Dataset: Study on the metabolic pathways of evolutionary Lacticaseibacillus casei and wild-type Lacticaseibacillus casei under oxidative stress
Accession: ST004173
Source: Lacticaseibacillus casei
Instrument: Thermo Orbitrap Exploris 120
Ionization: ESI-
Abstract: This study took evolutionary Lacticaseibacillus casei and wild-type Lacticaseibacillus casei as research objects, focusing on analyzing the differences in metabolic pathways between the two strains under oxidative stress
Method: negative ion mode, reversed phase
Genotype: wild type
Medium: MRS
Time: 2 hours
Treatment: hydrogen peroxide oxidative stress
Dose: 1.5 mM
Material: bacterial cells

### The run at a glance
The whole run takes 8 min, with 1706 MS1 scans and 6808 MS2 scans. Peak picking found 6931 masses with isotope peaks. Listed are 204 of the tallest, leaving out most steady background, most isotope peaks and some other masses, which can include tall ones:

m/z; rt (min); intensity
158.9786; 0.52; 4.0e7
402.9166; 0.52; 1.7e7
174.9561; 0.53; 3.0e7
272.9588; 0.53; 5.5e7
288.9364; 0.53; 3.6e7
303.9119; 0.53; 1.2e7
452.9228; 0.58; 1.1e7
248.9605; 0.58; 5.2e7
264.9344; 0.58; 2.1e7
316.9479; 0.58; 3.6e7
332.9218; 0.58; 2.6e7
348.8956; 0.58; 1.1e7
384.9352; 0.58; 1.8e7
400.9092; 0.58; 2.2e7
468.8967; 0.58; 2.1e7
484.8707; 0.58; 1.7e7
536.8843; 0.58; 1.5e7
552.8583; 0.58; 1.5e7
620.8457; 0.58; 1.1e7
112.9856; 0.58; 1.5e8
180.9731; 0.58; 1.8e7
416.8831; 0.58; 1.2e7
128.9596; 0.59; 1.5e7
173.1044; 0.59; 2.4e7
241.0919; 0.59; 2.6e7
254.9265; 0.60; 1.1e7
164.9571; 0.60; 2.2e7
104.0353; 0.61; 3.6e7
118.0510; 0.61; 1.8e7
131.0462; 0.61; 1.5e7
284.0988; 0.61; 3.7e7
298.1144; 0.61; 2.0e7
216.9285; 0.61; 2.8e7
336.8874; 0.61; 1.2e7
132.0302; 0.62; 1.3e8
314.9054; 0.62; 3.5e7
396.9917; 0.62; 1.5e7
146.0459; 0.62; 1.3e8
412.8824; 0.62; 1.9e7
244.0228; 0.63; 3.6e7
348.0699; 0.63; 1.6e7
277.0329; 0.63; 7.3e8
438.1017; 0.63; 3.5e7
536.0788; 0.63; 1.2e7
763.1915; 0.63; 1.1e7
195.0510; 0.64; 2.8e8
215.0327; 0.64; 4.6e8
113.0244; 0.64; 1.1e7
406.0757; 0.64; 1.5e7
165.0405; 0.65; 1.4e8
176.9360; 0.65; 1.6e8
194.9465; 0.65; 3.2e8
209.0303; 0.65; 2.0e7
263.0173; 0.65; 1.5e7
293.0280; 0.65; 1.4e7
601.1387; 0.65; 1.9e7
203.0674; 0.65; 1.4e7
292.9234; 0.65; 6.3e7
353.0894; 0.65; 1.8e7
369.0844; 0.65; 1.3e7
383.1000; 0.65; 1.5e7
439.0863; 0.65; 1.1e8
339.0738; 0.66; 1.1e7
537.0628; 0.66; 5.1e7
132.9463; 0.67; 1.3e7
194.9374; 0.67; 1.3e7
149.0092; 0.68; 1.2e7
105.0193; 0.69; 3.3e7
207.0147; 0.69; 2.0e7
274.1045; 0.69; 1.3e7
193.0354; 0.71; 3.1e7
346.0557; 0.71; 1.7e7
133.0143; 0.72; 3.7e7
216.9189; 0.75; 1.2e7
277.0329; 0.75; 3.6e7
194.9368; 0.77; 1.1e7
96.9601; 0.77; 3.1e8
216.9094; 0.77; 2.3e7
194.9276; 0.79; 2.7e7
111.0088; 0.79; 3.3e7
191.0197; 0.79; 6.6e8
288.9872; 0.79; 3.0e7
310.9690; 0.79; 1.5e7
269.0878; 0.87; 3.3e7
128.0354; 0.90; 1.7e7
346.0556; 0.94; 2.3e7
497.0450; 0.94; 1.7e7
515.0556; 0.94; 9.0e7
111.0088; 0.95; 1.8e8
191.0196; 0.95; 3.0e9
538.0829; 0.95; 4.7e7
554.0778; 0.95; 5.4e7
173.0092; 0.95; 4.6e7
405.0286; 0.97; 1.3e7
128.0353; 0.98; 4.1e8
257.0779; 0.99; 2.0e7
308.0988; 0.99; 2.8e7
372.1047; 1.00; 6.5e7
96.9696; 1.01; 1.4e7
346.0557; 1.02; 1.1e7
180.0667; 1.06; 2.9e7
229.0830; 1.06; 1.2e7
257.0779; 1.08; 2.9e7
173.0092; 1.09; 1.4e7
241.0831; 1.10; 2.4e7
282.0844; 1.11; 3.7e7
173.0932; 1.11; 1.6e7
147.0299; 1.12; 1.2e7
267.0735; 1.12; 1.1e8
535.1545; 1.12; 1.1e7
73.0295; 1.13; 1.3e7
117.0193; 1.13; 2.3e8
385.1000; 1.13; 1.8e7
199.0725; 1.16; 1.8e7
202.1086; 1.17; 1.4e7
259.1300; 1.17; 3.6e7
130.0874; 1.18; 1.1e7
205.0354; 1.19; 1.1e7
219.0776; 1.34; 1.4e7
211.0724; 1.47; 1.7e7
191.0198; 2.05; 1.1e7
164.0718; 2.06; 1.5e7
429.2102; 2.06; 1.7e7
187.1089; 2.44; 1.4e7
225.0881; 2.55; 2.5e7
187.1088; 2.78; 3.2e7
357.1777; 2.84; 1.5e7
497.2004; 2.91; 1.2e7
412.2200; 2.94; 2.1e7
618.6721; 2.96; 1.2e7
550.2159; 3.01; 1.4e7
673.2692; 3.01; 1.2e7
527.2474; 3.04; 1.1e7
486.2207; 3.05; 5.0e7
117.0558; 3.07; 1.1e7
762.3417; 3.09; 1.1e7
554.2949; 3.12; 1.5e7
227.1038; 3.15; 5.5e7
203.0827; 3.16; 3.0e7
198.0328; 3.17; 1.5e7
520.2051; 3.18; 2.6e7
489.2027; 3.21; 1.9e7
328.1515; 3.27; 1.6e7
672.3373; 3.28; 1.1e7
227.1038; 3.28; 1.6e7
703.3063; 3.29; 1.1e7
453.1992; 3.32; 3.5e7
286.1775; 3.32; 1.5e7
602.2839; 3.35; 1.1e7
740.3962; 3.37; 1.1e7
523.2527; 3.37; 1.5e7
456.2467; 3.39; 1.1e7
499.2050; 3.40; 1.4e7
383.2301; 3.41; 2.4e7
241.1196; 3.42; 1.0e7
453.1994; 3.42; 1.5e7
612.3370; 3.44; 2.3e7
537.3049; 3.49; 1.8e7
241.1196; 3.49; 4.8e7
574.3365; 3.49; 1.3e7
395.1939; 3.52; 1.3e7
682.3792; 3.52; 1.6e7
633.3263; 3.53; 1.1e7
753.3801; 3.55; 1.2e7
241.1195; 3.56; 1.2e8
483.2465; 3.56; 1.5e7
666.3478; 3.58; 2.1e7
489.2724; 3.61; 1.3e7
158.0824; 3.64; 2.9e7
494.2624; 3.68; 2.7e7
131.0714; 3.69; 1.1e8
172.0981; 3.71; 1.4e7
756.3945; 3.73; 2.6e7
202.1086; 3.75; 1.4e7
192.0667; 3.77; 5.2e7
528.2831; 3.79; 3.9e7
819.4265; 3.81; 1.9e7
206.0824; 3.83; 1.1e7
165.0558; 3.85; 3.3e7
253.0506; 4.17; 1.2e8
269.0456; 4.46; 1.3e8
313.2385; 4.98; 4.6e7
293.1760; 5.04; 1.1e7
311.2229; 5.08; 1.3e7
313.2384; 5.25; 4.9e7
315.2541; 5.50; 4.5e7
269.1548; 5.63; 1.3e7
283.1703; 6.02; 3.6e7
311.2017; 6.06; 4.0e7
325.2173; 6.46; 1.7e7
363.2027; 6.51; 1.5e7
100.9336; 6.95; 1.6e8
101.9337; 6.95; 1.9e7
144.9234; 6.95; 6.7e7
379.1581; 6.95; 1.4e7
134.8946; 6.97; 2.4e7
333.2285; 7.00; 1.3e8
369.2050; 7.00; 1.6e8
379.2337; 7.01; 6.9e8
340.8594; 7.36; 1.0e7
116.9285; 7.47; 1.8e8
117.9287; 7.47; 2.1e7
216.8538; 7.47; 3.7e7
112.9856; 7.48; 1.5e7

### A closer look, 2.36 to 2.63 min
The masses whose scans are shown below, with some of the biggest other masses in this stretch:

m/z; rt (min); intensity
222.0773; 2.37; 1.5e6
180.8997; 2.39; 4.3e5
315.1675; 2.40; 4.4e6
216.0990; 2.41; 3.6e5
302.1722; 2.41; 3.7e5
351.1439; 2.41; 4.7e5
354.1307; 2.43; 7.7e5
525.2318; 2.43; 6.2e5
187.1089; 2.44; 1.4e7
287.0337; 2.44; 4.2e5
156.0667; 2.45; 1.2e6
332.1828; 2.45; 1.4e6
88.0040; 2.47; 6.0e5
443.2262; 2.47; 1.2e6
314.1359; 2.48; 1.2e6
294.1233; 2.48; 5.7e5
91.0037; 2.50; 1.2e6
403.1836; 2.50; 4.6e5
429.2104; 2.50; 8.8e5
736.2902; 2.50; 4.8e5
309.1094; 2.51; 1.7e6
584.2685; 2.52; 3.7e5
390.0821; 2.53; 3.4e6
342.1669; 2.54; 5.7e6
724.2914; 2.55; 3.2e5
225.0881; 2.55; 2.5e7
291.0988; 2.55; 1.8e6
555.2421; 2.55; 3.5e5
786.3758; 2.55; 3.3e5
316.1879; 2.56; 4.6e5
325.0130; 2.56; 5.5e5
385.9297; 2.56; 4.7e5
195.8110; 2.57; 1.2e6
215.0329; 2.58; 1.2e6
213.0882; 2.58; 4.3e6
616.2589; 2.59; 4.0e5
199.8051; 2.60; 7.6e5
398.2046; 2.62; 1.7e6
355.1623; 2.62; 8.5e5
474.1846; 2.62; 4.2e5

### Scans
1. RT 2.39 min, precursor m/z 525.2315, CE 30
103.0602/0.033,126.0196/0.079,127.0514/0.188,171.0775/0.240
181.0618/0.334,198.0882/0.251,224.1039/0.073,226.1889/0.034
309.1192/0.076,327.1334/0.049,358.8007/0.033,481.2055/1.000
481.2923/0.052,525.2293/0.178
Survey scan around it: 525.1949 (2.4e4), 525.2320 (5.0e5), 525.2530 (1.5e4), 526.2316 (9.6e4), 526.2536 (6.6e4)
C22H33N6O9-; most likely C22H34N6O9 as [M-H]-. No structure assigned. Estimated probability 0.99. Class: Polypeptides.
Fragment ions:
  126.0196 C5H4NO3-
  127.0514 C5H7N2O2-
  171.0775 C7H11N2O3-
  181.0618 C8H9N2O3-
  198.0882 C8H12N3O3-
  224.1039 C10H14N3O3-
  309.1192 C12H21O9-
  481.2055 C20H29N6O8- loss of C2H4O
  525.2293 C22H33N6O9- precursor
Ranked candidates for C22H34N6O9 [M-H]-:
  0.14 CC(NC(=O)C1CCC(=O)N1)C(=O)NC(CCC(N)=O)C(=O)N1CCCC1C(=O)NC(C(=O)O)C(C)O (in silico)
  0.86 none of these

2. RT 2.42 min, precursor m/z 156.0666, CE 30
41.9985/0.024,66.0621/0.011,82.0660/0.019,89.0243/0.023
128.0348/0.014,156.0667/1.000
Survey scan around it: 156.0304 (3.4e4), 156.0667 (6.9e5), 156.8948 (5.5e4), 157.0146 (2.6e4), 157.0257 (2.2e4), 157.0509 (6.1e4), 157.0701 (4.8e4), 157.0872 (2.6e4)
C7H10NO3-; most likely C7H11NO3 as [M-H]-. No structure assigned. Estimated probability 0.91.
Fragment ions:
  41.9985 CNO- loss of C6H10O2
  82.0660 C5H8N- loss of C2H2O3
  89.0243 C3H5O3- loss of C4H5N
  128.0348 C5H6NO3- loss of C2H4
  156.0667 C7H10NO3- precursor
Ranked candidates for C7H11NO3 [M-H]-:
  0.06 4-(2-methylpropyl)-1,3-oxazolidine-2,5-dione, CC(C)CC1NC(=O)OC1=O
  0.06 Ethadione, CCN1C(=O)OC(C)(C)C1=O
  0.88 none of these

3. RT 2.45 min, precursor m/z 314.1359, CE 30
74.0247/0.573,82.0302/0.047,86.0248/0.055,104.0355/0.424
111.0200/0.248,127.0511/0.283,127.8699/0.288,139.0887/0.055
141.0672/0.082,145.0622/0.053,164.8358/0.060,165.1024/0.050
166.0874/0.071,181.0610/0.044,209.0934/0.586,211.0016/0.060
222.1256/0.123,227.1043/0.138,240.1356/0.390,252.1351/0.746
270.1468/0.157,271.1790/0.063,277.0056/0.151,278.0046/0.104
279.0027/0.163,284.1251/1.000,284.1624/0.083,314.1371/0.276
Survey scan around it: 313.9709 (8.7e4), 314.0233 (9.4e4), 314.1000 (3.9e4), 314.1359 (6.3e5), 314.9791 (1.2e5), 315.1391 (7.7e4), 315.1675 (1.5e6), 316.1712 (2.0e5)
The ion is C13H20N3O6-. Estimated probability 1.00. Class: Polypeptides. May be an in-source fragment.
Fragment ions:
  74.0247 C2H4NO2-
  82.0302 C4H4NO-
  86.0248 C3H4NO2-
  104.0355 C3H6NO3-
  111.0200 C4H3N2O2-
  127.0511 C5H7N2O2- loss of C8H13NO4
  141.0672 C6H9N2O2- loss of C7H11NO4
  145.0622 C5H9N2O3- loss of C8H11NO3
  166.0874 C9H12NO2- loss of C4H8N2O4
  181.0610 C8H9N2O3- loss of C5H11NO3
  209.0934 C10H13N2O3- loss of C3H7NO3
  222.1256 C11H16N3O2- loss of C2H4O4
  227.1043 C10H15N2O4- loss of C3H5NO2
  240.1356 C11H18N3O3- loss of C2H2O3
  252.1351 C12H18N3O3- loss of CH2O3
  270.1468 C12H20N3O4- loss of CO2
  284.1251 C12H18N3O5- loss of CH2O
  314.1371 C13H20N3O6- precursor

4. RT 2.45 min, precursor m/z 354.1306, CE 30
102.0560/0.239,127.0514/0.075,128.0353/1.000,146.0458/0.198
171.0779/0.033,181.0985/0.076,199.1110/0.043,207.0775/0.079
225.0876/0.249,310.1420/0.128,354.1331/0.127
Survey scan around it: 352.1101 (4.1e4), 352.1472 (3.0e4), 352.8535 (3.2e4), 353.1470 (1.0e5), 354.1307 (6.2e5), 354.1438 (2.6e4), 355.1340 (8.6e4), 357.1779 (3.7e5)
The ion is C15H20N3O7-. Estimated probability 1.00.
Fragment ions:
  102.0560 C4H8NO2-
  127.0514 C5H7N2O2-
  128.0353 C5H6NO3-
  146.0458 C5H8NO4-
  181.0985 C9H13N2O2- loss of C6H7NO5
  207.0775 C10H11N2O3- loss of C5H9NO4
  225.0876 C10H13N2O4- loss of C5H7NO3
  354.1331 C15H20N3O7- precursor

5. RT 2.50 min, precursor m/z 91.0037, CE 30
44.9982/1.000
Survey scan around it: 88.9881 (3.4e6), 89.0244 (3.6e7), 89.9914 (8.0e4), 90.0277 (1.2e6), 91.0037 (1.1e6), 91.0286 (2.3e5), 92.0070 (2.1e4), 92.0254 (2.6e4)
The ion is C2H3O4-. This scan alone may not settle the call. Estimated probability 0.93.
Fragment ions:
  44.9982 CHO2- loss of CH2O2

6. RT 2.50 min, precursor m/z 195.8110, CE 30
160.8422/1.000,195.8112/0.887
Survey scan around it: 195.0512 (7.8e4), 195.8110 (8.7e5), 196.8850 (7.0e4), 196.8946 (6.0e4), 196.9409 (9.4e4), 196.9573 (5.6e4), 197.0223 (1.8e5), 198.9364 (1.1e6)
Likely inorganic or metal-containing ion. This scan alone may not settle the call. Estimated probability 0.77.

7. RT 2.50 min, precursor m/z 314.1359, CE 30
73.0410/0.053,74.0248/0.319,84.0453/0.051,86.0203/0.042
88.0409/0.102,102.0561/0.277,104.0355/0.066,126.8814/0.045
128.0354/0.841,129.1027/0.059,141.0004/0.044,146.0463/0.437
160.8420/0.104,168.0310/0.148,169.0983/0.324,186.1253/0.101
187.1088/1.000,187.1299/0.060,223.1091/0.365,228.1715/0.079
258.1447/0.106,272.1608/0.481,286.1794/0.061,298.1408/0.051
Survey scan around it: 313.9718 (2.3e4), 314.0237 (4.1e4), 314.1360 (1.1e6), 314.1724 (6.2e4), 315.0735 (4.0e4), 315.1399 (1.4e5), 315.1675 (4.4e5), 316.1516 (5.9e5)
Ion formula probably C13H20N3O6-. Estimated probability 0.84. Class: Carboxylic acids and derivatives. May be an in-source fragment.
Fragment ions:
  73.0410 C2H5N2O-
  74.0248 C2H4NO2-
  84.0453 C4H6NO-
  88.0409 C3H6NO2-
  102.0561 C4H8NO2-
  104.0355 C3H6NO3-
  128.0354 C5H6NO3- loss of C8H14N2O3
  129.1027 C6H13N2O- loss of C7H7NO5
  146.0463 C5H8NO4- loss of C8H12N2O2
  168.0310 C7H6NO4- loss of C6H14N2O2
  169.0983 C8H13N2O2- loss of C5H7NO4
  186.1253 C8H16N3O2- loss of C5H4O4
  187.1088 C8H15N2O3- loss of C5H5NO3
  223.1091 C11H15N2O3- loss of C2H5NO3

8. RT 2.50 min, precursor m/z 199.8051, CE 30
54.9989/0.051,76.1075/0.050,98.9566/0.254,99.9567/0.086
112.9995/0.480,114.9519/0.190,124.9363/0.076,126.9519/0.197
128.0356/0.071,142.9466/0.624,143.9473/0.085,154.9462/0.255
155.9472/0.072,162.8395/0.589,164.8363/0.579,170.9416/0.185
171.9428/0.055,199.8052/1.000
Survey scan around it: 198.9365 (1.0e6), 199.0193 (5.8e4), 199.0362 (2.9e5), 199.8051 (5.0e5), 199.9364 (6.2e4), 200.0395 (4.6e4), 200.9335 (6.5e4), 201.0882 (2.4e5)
Likely inorganic or metal-containing ion. Estimated probability 0.80. The spectrum may be mixed.

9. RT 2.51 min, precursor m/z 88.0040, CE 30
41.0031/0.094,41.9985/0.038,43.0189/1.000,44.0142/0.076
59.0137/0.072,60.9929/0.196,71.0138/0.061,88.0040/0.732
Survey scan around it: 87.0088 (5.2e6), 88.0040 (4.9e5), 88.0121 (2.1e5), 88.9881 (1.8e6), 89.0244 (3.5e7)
Precursor loses HCN to 60.9929. Small ions: 41.0031 C2HO-.

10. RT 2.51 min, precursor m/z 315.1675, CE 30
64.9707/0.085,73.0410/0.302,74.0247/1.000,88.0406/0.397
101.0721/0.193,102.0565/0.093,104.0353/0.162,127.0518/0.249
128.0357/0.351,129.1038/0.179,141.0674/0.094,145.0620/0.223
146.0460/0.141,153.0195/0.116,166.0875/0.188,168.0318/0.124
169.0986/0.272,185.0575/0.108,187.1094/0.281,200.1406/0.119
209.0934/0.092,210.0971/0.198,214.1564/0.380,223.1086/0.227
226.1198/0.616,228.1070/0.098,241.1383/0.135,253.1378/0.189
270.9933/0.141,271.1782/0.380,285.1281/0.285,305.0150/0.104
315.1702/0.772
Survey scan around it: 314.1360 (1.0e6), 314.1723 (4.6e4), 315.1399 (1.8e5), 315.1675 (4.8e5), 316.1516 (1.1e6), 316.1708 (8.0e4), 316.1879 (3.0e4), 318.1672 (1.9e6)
Tentative formulas, best first: C13H23N4O5- 0.71. The first would be C13H24N4O5 as [M-H]-. Under C13H23N4O5-: fragment formulas: 271.1782 C12H23N4O3-, 226.1198 C10H16N3O3-, 223.1086 C11H15N2O3-, 214.1564 C10H20N3O2-, 209.0934 C10H13N2O3-, 200.1406 C9H18N3O2-, 187.1094 C8H15N2O3-, 185.0575 C7H9N2O4-, 169.0986 C8H13N2O2-, 166.0875 C9H12NO2-, 153.0195 C7H5O4-, 146.0460 C5H8NO4-, 145.0620 C5H9N2O3-, 141.0674 C6H9N2O2-, 129.1038 C6H13N2O-, 128.0357 C5H6NO3-, 127.0518 C5H7N2O2-, 104.0353 C3H6NO3-, 102.0565 C4H8NO2-, 101.0721 C4H9N2O-, 88.0406 C3H6NO2-, 74.0247 C2H4NO2-, 73.0410 C2H5N2O-. Precursor loses CO2 to 271.1782.

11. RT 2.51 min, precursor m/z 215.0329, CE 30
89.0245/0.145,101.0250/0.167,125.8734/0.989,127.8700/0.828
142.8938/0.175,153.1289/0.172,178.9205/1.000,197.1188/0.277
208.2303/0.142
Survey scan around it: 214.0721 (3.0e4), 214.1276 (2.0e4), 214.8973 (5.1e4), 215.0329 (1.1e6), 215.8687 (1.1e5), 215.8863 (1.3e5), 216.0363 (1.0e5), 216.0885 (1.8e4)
Likely inorganic or metal-containing ion. Estimated probability 0.80.

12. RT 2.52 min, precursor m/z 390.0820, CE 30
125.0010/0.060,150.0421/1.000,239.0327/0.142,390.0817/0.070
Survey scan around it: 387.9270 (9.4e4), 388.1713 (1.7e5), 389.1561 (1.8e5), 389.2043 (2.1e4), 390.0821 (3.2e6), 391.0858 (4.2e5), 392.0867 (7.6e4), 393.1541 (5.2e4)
C12H17N5O8P-; most likely C12H18N5O8P as [M-H]-. No structure assigned. Estimated probability 0.99. Class: Purine nucleotides.
Fragment ions:
  125.0010 C2H6O4P-
  150.0421 C5H4N5O-
  239.0327 C7H12O7P- loss of C5H5N5O
  390.0817 C12H17N5O8P- precursor
Ranked candidates for C12H18N5O8P [M-H]-:
  0.15 CCOP(=O)(O)OC1C(CO)OC(n2cnc3c(=O)[nH]c(N)nc32)C1O
  0.85 none of these

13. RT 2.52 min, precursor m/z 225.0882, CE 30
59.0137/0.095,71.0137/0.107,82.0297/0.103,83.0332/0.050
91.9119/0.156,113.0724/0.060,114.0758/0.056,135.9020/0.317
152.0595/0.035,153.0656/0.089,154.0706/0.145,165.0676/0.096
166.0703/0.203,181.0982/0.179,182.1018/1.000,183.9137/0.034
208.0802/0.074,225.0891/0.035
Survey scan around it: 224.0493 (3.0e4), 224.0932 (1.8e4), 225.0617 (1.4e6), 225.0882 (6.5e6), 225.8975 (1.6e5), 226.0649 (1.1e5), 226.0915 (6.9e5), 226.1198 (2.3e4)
Ion formula probably C10H13N2O4-. Some main peaks are unassigned, so the spectrum may be mixed.

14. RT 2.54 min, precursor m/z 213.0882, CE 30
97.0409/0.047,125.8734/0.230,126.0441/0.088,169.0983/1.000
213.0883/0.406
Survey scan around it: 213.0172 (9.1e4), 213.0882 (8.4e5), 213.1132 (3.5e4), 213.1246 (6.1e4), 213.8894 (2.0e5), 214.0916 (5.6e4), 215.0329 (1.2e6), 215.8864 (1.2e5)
C9H13N2O4-; most likely C9H14N2O4 as [M-H]-. No structure assigned. Estimated probability 0.96.
Fragment ions:
  97.0409 C4H5N2O- loss of C5H8O3
  169.0983 C8H13N2O2- loss of CO2
  213.0883 C9H13N2O4- precursor
Ranked candidates for C9H14N2O4 [M-H]-:
  0.36 Cairomycin A, CC(C)C1NC(=O)C(CC(=O)O)NC1=O
  0.04 3-(5-ethyl-3,6-dioxopiperazin-2-yl)propanoic acid, CCC1NC(=O)C(CCC(=O)O)NC1=O
  0.03 CC1NC(=O)C(CCCC(=O)O)NC1=O (in silico)
  0.57 none of these

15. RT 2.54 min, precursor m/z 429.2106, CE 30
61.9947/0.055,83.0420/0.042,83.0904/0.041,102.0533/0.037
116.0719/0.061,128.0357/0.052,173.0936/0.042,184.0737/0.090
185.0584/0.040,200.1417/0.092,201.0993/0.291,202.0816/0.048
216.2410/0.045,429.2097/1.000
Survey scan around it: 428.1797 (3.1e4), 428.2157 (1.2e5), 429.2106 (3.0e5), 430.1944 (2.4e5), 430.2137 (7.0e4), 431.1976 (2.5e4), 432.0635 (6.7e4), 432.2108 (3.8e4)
C17H29N6O7-; most likely C17H30N6O7 as [M-H]-. No structure assigned. This scan alone may not settle the call. Estimated probability 0.90.
Fragment ions:
  116.0719 C5H10NO2-
  128.0357 C5H6NO3-
  173.0936 C7H13N2O3-
  184.0737 C7H10N3O3-
  185.0584 C8H5N6-
  201.0993 C7H13N4O3-
  429.2097 C17H29N6O7- precursor

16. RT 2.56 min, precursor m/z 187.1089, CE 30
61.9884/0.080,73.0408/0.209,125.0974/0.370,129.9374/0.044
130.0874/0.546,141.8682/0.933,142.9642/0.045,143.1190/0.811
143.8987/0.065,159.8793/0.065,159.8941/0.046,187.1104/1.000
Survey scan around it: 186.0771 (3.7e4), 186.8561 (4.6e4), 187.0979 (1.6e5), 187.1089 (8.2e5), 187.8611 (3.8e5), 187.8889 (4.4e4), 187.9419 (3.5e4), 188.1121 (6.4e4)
Precursor loses CO2 to 143.1190. Small ions: 143.1190 C7H15N2O-, 130.0874 C6H12NO2-, 125.0974 C8H13O-, 73.0408 C2H5N2O-.

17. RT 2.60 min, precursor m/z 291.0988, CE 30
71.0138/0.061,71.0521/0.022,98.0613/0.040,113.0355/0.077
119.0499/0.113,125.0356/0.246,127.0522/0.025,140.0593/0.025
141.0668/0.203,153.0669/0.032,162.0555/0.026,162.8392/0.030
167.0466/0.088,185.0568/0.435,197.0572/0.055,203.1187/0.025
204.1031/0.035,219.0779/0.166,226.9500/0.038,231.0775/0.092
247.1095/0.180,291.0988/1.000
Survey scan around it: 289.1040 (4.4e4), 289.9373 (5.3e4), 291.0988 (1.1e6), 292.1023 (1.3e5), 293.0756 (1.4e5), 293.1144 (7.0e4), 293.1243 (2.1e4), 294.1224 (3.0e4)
The ion is C14H15N2O5-. Estimated probability 1.00.
Fragment ions:
  71.0138 C3H3O2-
  98.0613 C5H8NO- loss of C9H7NO4
  113.0355 C4H5N2O2- loss of C10H10O3
  119.0499 C8H7O- loss of C6H8N2O4
  125.0356 C5H5N2O2- loss of C9H10O3
  127.0522 C5H7N2O2- loss of C9H8O3
  141.0668 C6H9N2O2- loss of C8H6O3
  153.0669 C7H9N2O2- loss of C7H6O3
  162.0555 C9H8NO2- loss of C5H7NO3
  167.0466 C7H7N2O3- loss of C7H8O2
  185.0568 C7H9N2O4- loss of C7H6O
  197.0572 C8H9N2O4- loss of C6H6O
  203.1187 C12H15N2O- loss of C2O4
  204.1031 C12H14NO2- loss of C2HNO3
  219.0779 C11H11N2O3- loss of C3H4O2
  231.0775 C12H11N2O3- loss of C2H4O2
  247.1095 C13H15N2O3- loss of CO2
  291.0988 C14H15N2O5- precursor

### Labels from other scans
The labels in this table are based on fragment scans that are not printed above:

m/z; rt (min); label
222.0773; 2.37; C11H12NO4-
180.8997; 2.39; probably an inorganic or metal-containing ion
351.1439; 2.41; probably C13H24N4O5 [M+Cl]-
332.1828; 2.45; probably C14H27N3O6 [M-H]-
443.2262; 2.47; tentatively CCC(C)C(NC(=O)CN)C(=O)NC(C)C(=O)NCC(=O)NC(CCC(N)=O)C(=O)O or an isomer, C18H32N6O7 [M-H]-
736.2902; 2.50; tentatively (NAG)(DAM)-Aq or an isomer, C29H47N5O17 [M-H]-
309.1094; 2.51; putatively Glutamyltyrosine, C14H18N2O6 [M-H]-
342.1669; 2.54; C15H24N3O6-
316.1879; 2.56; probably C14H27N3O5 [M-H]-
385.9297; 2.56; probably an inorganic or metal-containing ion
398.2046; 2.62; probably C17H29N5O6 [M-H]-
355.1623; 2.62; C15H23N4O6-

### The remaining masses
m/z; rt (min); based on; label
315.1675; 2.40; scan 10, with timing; probably [M-H]- of the molecule that gives 351.1439 (C13H24N4O5)
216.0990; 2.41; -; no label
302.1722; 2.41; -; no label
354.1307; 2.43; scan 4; C15H20N3O7-
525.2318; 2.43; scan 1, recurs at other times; probably C22H34N6O9 [M-H]- (perhaps background, or a peak's tail)
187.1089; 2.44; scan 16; no label
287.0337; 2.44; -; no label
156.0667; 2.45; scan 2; probably C7H11NO3 [M-H]-
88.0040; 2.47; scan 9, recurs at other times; no label (perhaps background, or a peak's tail)
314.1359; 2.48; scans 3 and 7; C13H20N3O6-
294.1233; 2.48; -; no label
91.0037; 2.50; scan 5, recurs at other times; probably C2H3O4- (perhaps background, or a peak's tail)
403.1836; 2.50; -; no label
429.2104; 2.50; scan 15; probably C17H30N6O7 [M-H]-
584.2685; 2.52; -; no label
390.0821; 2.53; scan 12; probably C12H18N5O8P [M-H]-
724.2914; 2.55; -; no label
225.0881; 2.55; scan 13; tentatively C10H13N2O4- (the spectrum may be mixed)
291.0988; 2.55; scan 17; C14H15N2O5-
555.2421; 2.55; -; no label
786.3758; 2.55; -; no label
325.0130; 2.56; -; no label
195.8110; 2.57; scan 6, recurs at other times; probably an inorganic or metal-containing ion (perhaps background, or a peak's tail)
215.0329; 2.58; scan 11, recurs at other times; probably an inorganic or metal-containing ion (perhaps background, or a peak's tail)
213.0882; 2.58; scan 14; probably C9H14N2O4 [M-H]-
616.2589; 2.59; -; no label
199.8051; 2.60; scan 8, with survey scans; probably an isotope peak of 197.8080
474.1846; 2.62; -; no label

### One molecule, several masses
- At 2.41 min, 2 masses probably come from one molecule, C13H24N4O5: 351.1439 [M+Cl]- and 315.1675 [M-H]-.